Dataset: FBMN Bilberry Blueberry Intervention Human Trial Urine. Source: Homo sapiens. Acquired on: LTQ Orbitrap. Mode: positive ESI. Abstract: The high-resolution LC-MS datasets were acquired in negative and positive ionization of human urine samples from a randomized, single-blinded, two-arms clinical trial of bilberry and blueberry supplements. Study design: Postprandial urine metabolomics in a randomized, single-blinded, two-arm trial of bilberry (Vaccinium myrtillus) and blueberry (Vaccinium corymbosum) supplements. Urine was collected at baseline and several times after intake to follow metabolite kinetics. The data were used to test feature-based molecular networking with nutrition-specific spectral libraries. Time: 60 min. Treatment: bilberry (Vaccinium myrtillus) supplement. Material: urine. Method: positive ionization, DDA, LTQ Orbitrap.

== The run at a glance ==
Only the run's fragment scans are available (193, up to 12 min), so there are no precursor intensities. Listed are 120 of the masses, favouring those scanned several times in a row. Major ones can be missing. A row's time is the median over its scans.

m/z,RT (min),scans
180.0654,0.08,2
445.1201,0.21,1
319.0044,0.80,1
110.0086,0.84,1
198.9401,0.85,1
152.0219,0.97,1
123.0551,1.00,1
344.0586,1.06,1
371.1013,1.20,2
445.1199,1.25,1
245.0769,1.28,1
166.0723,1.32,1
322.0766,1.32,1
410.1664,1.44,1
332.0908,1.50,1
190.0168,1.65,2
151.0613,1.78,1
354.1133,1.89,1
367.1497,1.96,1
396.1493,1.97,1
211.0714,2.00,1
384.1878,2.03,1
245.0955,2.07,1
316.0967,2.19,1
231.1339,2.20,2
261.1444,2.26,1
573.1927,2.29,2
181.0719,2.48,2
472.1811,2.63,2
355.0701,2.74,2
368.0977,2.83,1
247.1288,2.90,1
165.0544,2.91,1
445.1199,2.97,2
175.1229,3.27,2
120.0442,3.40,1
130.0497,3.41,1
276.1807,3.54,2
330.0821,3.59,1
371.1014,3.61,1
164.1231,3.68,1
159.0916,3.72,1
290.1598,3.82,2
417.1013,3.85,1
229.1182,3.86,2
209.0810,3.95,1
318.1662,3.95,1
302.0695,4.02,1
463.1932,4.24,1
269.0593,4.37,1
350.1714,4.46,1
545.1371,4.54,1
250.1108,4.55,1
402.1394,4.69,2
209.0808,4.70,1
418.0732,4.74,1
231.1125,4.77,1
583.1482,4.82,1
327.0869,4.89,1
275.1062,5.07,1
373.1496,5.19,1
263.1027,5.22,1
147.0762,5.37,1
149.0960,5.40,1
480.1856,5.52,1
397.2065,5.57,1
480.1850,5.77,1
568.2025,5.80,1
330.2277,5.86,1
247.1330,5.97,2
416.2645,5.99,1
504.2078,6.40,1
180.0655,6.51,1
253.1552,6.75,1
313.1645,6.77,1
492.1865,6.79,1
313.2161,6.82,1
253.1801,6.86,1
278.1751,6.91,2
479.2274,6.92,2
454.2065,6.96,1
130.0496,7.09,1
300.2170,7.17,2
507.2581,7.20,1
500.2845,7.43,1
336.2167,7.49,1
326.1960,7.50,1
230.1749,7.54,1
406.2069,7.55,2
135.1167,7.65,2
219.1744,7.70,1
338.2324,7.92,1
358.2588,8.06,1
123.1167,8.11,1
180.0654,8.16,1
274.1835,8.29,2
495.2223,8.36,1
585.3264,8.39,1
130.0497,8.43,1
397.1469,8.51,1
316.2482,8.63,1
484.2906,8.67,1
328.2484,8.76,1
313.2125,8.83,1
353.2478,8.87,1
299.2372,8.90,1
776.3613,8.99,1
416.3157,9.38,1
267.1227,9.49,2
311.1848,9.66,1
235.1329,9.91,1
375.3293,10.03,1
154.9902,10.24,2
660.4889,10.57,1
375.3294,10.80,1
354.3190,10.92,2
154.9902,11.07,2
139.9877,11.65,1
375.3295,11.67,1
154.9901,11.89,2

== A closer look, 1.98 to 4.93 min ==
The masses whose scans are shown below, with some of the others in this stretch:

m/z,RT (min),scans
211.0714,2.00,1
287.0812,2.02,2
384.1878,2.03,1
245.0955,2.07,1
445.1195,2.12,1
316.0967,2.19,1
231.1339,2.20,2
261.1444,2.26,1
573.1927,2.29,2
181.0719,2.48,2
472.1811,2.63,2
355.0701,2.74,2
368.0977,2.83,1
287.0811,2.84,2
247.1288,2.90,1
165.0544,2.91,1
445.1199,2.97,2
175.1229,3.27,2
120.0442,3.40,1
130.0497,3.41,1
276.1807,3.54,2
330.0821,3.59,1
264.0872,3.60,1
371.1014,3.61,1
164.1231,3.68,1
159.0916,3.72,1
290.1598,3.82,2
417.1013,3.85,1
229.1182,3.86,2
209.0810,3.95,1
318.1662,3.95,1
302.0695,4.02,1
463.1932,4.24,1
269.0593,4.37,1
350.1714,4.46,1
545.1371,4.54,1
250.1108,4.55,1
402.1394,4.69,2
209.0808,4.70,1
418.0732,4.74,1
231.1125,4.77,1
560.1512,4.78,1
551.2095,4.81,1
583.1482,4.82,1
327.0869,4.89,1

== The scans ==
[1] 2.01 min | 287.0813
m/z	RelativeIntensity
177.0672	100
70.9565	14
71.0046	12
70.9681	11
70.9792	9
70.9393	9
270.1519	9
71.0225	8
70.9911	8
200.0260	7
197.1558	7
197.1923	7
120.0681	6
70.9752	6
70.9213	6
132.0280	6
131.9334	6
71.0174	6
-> Best ion formula, uncertain: C9H21O6P2+. A better scan would help confirm this. Confidence 0.73.
Fragment ions: m/z 177.0672 C7H14O3P+
Candidates for C9H20O6P2 [M+H]+, with the chance of each: CCC1(COP(C)(=O)OC)COP(C)(=O)OC1, p=0.24 | other, p=0.76

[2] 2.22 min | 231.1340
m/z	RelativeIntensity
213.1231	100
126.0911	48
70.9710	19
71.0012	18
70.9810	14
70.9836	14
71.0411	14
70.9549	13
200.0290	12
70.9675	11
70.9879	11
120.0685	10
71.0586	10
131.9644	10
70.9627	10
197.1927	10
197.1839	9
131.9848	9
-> [M+H]+ of C10H18N2O4; a weak lead is N,N'-Diacetyl-lysine, CC(=O)NCCCCC(NC(C)=O)C(=O)O or something close to it. Confidence 0.51. Class: Carboxylic acids and derivatives.
Fragment ions: m/z 120.0685 C7H8N2+• | m/z 126.0911 C7H12NO+ | m/z 213.1231 C10H17N2O3+ (loss of H2O)
Candidates for C10H18N2O4 [M+H]+, with the chance of each: N,N'-Diacetyl-lysine, CC(=O)NCCCCC(NC(C)=O)C(=O)O, p=0.37 | other, p=0.63

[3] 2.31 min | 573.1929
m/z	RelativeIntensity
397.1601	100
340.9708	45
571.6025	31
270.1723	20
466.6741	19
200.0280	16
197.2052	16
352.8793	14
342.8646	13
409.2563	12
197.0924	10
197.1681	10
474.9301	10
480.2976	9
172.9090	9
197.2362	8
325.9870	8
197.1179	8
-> Best ion formula, uncertain: C27H34NaO12+. Some main peaks are unassigned, so the spectrum may be mixed.

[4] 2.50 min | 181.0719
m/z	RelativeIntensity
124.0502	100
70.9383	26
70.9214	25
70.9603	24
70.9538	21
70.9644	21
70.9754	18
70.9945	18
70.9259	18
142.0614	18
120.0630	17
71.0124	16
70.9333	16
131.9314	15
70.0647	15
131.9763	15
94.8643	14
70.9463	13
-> Likely Theophylline, Cn1c(=O)c2[nH]cnc2n(C)c1=O (C7H8N4O2, [M+H]+). Some main peaks are unassigned, so the spectrum may be mixed.

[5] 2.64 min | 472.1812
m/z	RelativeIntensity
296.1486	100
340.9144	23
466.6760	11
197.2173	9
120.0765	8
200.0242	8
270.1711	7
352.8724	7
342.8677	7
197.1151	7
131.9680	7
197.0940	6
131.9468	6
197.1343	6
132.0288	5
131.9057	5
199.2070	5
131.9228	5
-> Best ion formula, uncertain: C21H30NO11+. Confidence 0.57.
Fragment ions: m/z 132.0288 C4H6NO4+ | m/z 296.1486 C15H22NO5+

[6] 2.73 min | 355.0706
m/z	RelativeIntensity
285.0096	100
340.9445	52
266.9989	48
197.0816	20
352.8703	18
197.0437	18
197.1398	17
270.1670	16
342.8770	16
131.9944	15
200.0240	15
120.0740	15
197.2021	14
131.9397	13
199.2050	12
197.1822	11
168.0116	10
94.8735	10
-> Likely siloxane background ion. A better scan would help confirm this. Confidence 0.93.

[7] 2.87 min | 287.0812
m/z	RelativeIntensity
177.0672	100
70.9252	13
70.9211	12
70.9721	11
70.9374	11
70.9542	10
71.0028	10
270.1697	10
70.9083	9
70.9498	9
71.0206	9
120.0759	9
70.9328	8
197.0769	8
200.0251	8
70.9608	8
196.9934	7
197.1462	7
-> Best ion formula, uncertain: C9H21O6P2+. A better scan would help confirm this. Confidence 0.72.
Fragment ions: m/z 177.0672 C7H14O3P+
Candidates for C9H20O6P2 [M+H]+, with the chance of each: CCC1(COP(C)(=O)OC)COP(C)(=O)OC1, p=0.24 | other, p=0.76

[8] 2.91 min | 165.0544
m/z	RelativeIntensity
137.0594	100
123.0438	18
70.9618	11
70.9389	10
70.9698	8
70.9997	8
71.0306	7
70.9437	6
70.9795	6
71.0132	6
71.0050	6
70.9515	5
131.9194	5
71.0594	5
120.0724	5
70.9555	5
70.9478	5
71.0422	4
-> The ion is C9H9O3+. Confidence 1.00.
Fragment ions: m/z 71.0132 C3H3O2+ (loss of C6H6O) | m/z 123.0438 C7H7O2+ (loss of C2H2O) | m/z 137.0594 C8H9O2+ (loss of CO)

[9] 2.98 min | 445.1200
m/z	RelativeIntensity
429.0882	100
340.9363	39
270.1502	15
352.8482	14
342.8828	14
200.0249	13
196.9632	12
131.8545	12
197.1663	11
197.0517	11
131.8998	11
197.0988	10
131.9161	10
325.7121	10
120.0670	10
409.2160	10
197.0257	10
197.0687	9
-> Likely siloxane background ion. A better scan would help confirm this. Confidence 0.93.

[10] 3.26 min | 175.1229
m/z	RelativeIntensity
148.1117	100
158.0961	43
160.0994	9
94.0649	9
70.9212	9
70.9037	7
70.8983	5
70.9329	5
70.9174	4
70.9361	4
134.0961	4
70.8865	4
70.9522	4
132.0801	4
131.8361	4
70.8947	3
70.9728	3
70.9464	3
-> The ion is C11H15N2+. May be an in-source fragment. Confidence 0.91.
Fragment ions: m/z 94.0649 C6H8N+ (loss of C5H7N) | m/z 148.1117 C10H14N+ (loss of HCN) | m/z 158.0961 C11H12N+ (loss of NH3)

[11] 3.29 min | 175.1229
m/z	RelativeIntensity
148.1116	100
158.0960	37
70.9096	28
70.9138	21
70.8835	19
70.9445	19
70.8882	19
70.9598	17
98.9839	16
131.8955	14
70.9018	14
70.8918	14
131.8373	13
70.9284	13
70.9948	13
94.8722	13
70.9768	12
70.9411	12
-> Best ion formula, uncertain: C11H15N2+. May be an in-source fragment. Some main peaks are unassigned, so the spectrum may be mixed.

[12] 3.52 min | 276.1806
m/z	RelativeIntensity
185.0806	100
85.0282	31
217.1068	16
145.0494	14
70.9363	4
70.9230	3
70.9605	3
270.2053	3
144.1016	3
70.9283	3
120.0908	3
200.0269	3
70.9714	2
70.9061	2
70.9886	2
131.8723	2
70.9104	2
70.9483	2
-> The ion is C13H26NO5+. A better scan would help confirm this. Some main peaks are unassigned, so the spectrum may be mixed.

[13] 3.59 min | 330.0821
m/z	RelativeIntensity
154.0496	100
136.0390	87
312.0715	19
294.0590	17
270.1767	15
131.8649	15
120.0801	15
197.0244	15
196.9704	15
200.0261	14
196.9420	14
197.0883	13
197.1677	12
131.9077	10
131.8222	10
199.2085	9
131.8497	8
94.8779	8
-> The ion is C13H16NO9+. Confidence 0.93.
Fragment ions: m/z 120.0801 C8H10N+ | m/z 136.0390 C7H6NO2+ | m/z 154.0496 C7H8NO3+ | m/z 312.0715 C13H14NO8+ (loss of H2O)

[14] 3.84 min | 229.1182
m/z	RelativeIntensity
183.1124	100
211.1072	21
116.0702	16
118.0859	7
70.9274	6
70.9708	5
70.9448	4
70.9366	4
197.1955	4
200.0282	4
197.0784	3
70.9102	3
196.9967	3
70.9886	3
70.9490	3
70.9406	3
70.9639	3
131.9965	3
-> C10H17N2O4+; most likely C10H16N2O4 as [M+H]+. No structure assigned. A better scan would help confirm this. Confidence 0.70.
Fragment ions: m/z 116.0702 C5H10NO2+ | m/z 118.0859 C5H12NO2+ | m/z 183.1124 C9H15N2O2+ (loss of CH2O2) | m/z 211.1072 C10H15N2O3+ (loss of H2O)

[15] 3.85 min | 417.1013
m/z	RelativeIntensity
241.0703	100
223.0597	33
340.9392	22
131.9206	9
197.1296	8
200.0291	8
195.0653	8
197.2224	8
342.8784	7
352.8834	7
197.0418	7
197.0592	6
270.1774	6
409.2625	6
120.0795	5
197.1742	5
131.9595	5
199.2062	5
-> Best ion formula, uncertain: C17H21O12+. A better scan would help confirm this. Confidence 0.84.
Fragment ions: m/z 195.0653 C10H11O4+ | m/z 197.0592 C13H9O2+ | m/z 223.0597 C11H11O5+ | m/z 241.0703 C11H13O6+

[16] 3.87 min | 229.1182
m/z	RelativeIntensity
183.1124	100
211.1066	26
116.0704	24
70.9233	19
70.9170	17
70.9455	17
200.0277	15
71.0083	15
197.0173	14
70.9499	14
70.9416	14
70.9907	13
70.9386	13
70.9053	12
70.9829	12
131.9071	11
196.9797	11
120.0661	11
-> C10H17N2O4+; most likely C10H16N2O4 as [M+H]+. No structure assigned. Some main peaks are unassigned, so the spectrum may be mixed.

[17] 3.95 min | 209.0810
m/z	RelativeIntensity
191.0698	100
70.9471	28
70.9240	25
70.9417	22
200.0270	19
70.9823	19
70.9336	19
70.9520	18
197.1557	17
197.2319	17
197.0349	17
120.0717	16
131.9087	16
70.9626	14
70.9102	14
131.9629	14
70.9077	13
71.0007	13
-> Best ion formula, uncertain: C11H13O4+. Some main peaks are unassigned, so the spectrum may be mixed.

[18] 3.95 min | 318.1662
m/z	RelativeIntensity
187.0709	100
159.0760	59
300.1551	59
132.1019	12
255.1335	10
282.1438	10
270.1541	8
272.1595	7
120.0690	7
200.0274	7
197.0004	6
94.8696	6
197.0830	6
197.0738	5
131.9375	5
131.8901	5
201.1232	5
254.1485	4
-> C13H24N3O6+; most likely C13H23N3O6 as [M+H]+. No structure assigned. Confidence 0.94.
Fragment ions: m/z 132.1019 C6H14NO2+ | m/z 159.0760 C6H11N2O3+ | m/z 187.0709 C7H11N2O4+ | m/z 201.1232 C9H17N2O3+ | m/z 254.1485 C12H20N3O3+ (loss of CH2O2 + H2O) | m/z 255.1335 C12H19N2O4+ (loss of CH5NO2) | m/z 272.1595 C12H22N3O4+ (loss of CH2O2) | m/z 282.1438 C13H20N3O4+ (loss of 2 H2O) | m/z 300.1551 C13H22N3O5+ (loss of H2O)

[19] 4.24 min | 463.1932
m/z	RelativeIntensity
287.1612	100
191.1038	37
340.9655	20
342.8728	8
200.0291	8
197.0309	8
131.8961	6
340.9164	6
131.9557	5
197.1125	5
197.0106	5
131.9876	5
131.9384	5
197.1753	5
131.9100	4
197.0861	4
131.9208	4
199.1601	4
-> Best ion formula, uncertain: C22H32NaO9+. Confidence 0.54.
Fragment ions: m/z 191.1038 C10H16NaO2+ | m/z 287.1612 C16H24NaO3+

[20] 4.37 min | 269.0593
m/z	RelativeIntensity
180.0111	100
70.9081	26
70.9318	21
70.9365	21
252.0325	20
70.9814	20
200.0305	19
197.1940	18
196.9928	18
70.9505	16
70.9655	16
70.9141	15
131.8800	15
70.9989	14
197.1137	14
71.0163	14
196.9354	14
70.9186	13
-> Best ion formula, uncertain: C11H13N2O4S+. A better scan would help confirm this. Some main peaks are unassigned, so the spectrum may be mixed.

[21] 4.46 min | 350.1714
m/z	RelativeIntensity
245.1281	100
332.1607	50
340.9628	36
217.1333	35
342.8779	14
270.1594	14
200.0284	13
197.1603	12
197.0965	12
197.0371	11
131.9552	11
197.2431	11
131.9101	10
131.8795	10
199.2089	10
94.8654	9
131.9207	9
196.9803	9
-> Precursor loses H2O to 332.1607.

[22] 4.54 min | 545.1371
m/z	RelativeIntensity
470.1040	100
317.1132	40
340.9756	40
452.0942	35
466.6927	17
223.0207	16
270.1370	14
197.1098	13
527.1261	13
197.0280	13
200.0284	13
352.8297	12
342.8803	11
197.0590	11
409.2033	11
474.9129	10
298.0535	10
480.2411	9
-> C21H29N4O9S2+; most likely C21H28N4O9S2 as [M+H]+. No structure assigned. Confidence 0.80. Class: Carboxylic acids and derivatives. A better scan would help confirm this.
Fragment ions: m/z 197.0280 C5H9O8+ | m/z 197.1098 C10H17N2S+ | m/z 340.9756 C11H7N3O6S2+• | m/z 452.0942 C19H22N3O6S2+ (loss of C2H7NO3) | m/z 470.1040 C19H24N3O7S2+ (loss of C2H5NO2) | m/z 527.1261 C21H27N4O8S2+ (loss of H2O)
Candidates for C21H28N4O9S2 [M+H]+, with the chance of each: NC(CSSCC(NC(=O)CCC(NC(=O)Cc1ccccc1)C(=O)O)C(=O)NCC(=O)O)C(=O)O (in silico), p=0.12 | other, p=0.88

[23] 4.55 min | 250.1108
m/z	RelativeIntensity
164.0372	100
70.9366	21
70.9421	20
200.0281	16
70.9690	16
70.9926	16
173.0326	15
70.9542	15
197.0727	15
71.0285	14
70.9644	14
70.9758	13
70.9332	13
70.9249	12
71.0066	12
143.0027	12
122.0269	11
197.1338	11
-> Best ion formula, uncertain: C10H20NO4S+. A better scan would help confirm this. Some main peaks are unassigned, so the spectrum may be mixed.

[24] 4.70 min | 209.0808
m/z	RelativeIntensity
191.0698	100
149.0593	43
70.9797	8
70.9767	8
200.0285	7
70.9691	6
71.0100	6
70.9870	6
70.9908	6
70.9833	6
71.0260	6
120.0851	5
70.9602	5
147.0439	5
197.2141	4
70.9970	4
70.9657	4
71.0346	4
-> C11H13O4+; most likely C11H12O4 as [M+H]+. No structure assigned. Confidence 0.94.
Fragment ions: m/z 147.0439 C9H7O2+ (loss of C2H6O2) | m/z 149.0593 C9H9O2+ (loss of C2H4O2) | m/z 191.0698 C11H11O3+ (loss of H2O)

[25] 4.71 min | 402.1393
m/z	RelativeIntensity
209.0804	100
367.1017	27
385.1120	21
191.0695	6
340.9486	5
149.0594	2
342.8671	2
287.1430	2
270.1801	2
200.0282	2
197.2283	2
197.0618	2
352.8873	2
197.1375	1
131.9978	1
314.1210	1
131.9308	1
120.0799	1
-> C17H24NO10+; most likely C17H20O10 as [M+NH4]+. No structure assigned. Confidence 0.98.
Fragment ions: m/z 191.0695 C11H11O3+ | m/z 209.0804 C11H13O4+ | m/z 367.1017 C17H19O9+ (loss of H2O + NH3) | m/z 385.1120 C17H21O10+ (loss of NH3)

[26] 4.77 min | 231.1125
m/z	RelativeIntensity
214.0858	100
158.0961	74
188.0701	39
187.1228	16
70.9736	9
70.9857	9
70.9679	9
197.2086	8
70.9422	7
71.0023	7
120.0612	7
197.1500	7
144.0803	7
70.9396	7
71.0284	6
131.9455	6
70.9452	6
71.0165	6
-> The ion is C13H15N2O2+. Confidence 1.00.
Fragment ions: m/z 144.0803 C10H10N+ (loss of C3H5NO2) | m/z 158.0961 C11H12N+ (loss of C2H3NO2) | m/z 187.1228 C12H15N2+ (loss of CO2) | m/z 188.0701 C11H10NO2+ (loss of C2H5N) | m/z 214.0858 C13H12NO2+ (loss of NH3)
Candidates for C13H14N2O2 [M+H]+, with the chance of each: Tetrahydroharman-3-carboxylic acid, CC1NC(C(=O)O)Cc2c1[nH]c1ccccc21, p=0.18 | other, p=0.82

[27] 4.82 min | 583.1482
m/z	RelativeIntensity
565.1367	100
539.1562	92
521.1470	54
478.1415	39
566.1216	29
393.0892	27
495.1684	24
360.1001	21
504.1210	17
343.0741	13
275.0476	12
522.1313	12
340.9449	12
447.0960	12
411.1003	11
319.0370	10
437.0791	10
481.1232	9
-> Precursor loses NH3 to 566.1216, H2O to 565.1367, CO2 to 539.1562. Ranked ion formulas (unconfirmed): C27H27N4O9S+, score 0.26.

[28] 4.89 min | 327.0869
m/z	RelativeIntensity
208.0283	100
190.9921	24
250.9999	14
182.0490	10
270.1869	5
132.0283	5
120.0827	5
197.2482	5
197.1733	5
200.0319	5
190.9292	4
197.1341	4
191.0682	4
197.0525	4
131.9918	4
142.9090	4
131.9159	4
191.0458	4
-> Best ion formula, uncertain: C11H15N6O4S+. Confidence 0.57.
Fragment ions: m/z 132.0283 C4H6NO4+ | m/z 182.0490 C6H8N5S+ | m/z 208.0283 C7H6N5OS+ | m/z 250.9999 C9H5N3O4S+•
Candidates for C11H14N6O4S [M+H]+, with the chance of each: CSc1nc(NC(=O)NC(C(=O)O)C(C)O)c2[nH]cnc2n1, p=0.38 | other, p=0.62

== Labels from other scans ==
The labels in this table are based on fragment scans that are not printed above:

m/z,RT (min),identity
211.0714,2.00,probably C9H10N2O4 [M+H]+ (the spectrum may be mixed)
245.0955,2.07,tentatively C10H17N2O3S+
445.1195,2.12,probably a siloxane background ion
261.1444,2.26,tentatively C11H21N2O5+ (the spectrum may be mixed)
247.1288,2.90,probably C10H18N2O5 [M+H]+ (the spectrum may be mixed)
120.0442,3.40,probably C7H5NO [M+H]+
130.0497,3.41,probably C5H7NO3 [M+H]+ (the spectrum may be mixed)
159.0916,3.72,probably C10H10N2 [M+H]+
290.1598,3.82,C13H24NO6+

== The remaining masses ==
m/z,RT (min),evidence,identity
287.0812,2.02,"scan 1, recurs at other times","tentatively C9H21O6P2+ (perhaps background, or a peak's tail)"
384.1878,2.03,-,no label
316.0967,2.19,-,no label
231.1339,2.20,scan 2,"tentatively N,N'-Diacetyl-lysine or an isomer, C10H18N2O4 [M+H]+"
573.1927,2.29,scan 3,tentatively C27H34NaO12+ (the spectrum may be mixed)
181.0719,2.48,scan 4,"likely Theophylline, C7H8N4O2 [M+H]+ (the spectrum may be mixed)"
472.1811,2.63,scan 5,tentatively C21H30NO11+
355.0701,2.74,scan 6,probably a siloxane background ion
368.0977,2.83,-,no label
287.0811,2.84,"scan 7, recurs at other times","tentatively C9H21O6P2+ (perhaps background, or a peak's tail)"
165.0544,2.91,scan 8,C9H9O3+
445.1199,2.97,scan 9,probably a siloxane background ion
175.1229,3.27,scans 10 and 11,probably C11H15N2+
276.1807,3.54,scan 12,probably C13H26NO5+ (the spectrum may be mixed)
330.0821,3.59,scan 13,C13H16NO9+
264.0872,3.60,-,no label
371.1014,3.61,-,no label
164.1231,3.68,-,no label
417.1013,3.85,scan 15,tentatively C17H21O12+
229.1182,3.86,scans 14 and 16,probably C10H16N2O4 [M+H]+
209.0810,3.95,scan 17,tentatively C11H13O4+ (the spectrum may be mixed)
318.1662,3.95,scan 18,probably C13H23N3O6 [M+H]+
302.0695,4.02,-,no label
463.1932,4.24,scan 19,tentatively C22H32NaO9+
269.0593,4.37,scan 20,tentatively C11H13N2O4S+ (the spectrum may be mixed)
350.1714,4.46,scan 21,no label
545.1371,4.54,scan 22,probably C21H28N4O9S2 [M+H]+
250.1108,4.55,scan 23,tentatively C10H20NO4S+ (the spectrum may be mixed)
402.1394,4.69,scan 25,probably C17H20O10 [M+NH4]+
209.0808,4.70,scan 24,probably C11H12O4 [M+H]+
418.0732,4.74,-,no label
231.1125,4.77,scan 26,C13H15N2O2+
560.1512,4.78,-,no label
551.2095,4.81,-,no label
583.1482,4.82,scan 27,no label
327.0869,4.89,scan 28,tentatively C11H15N6O4S+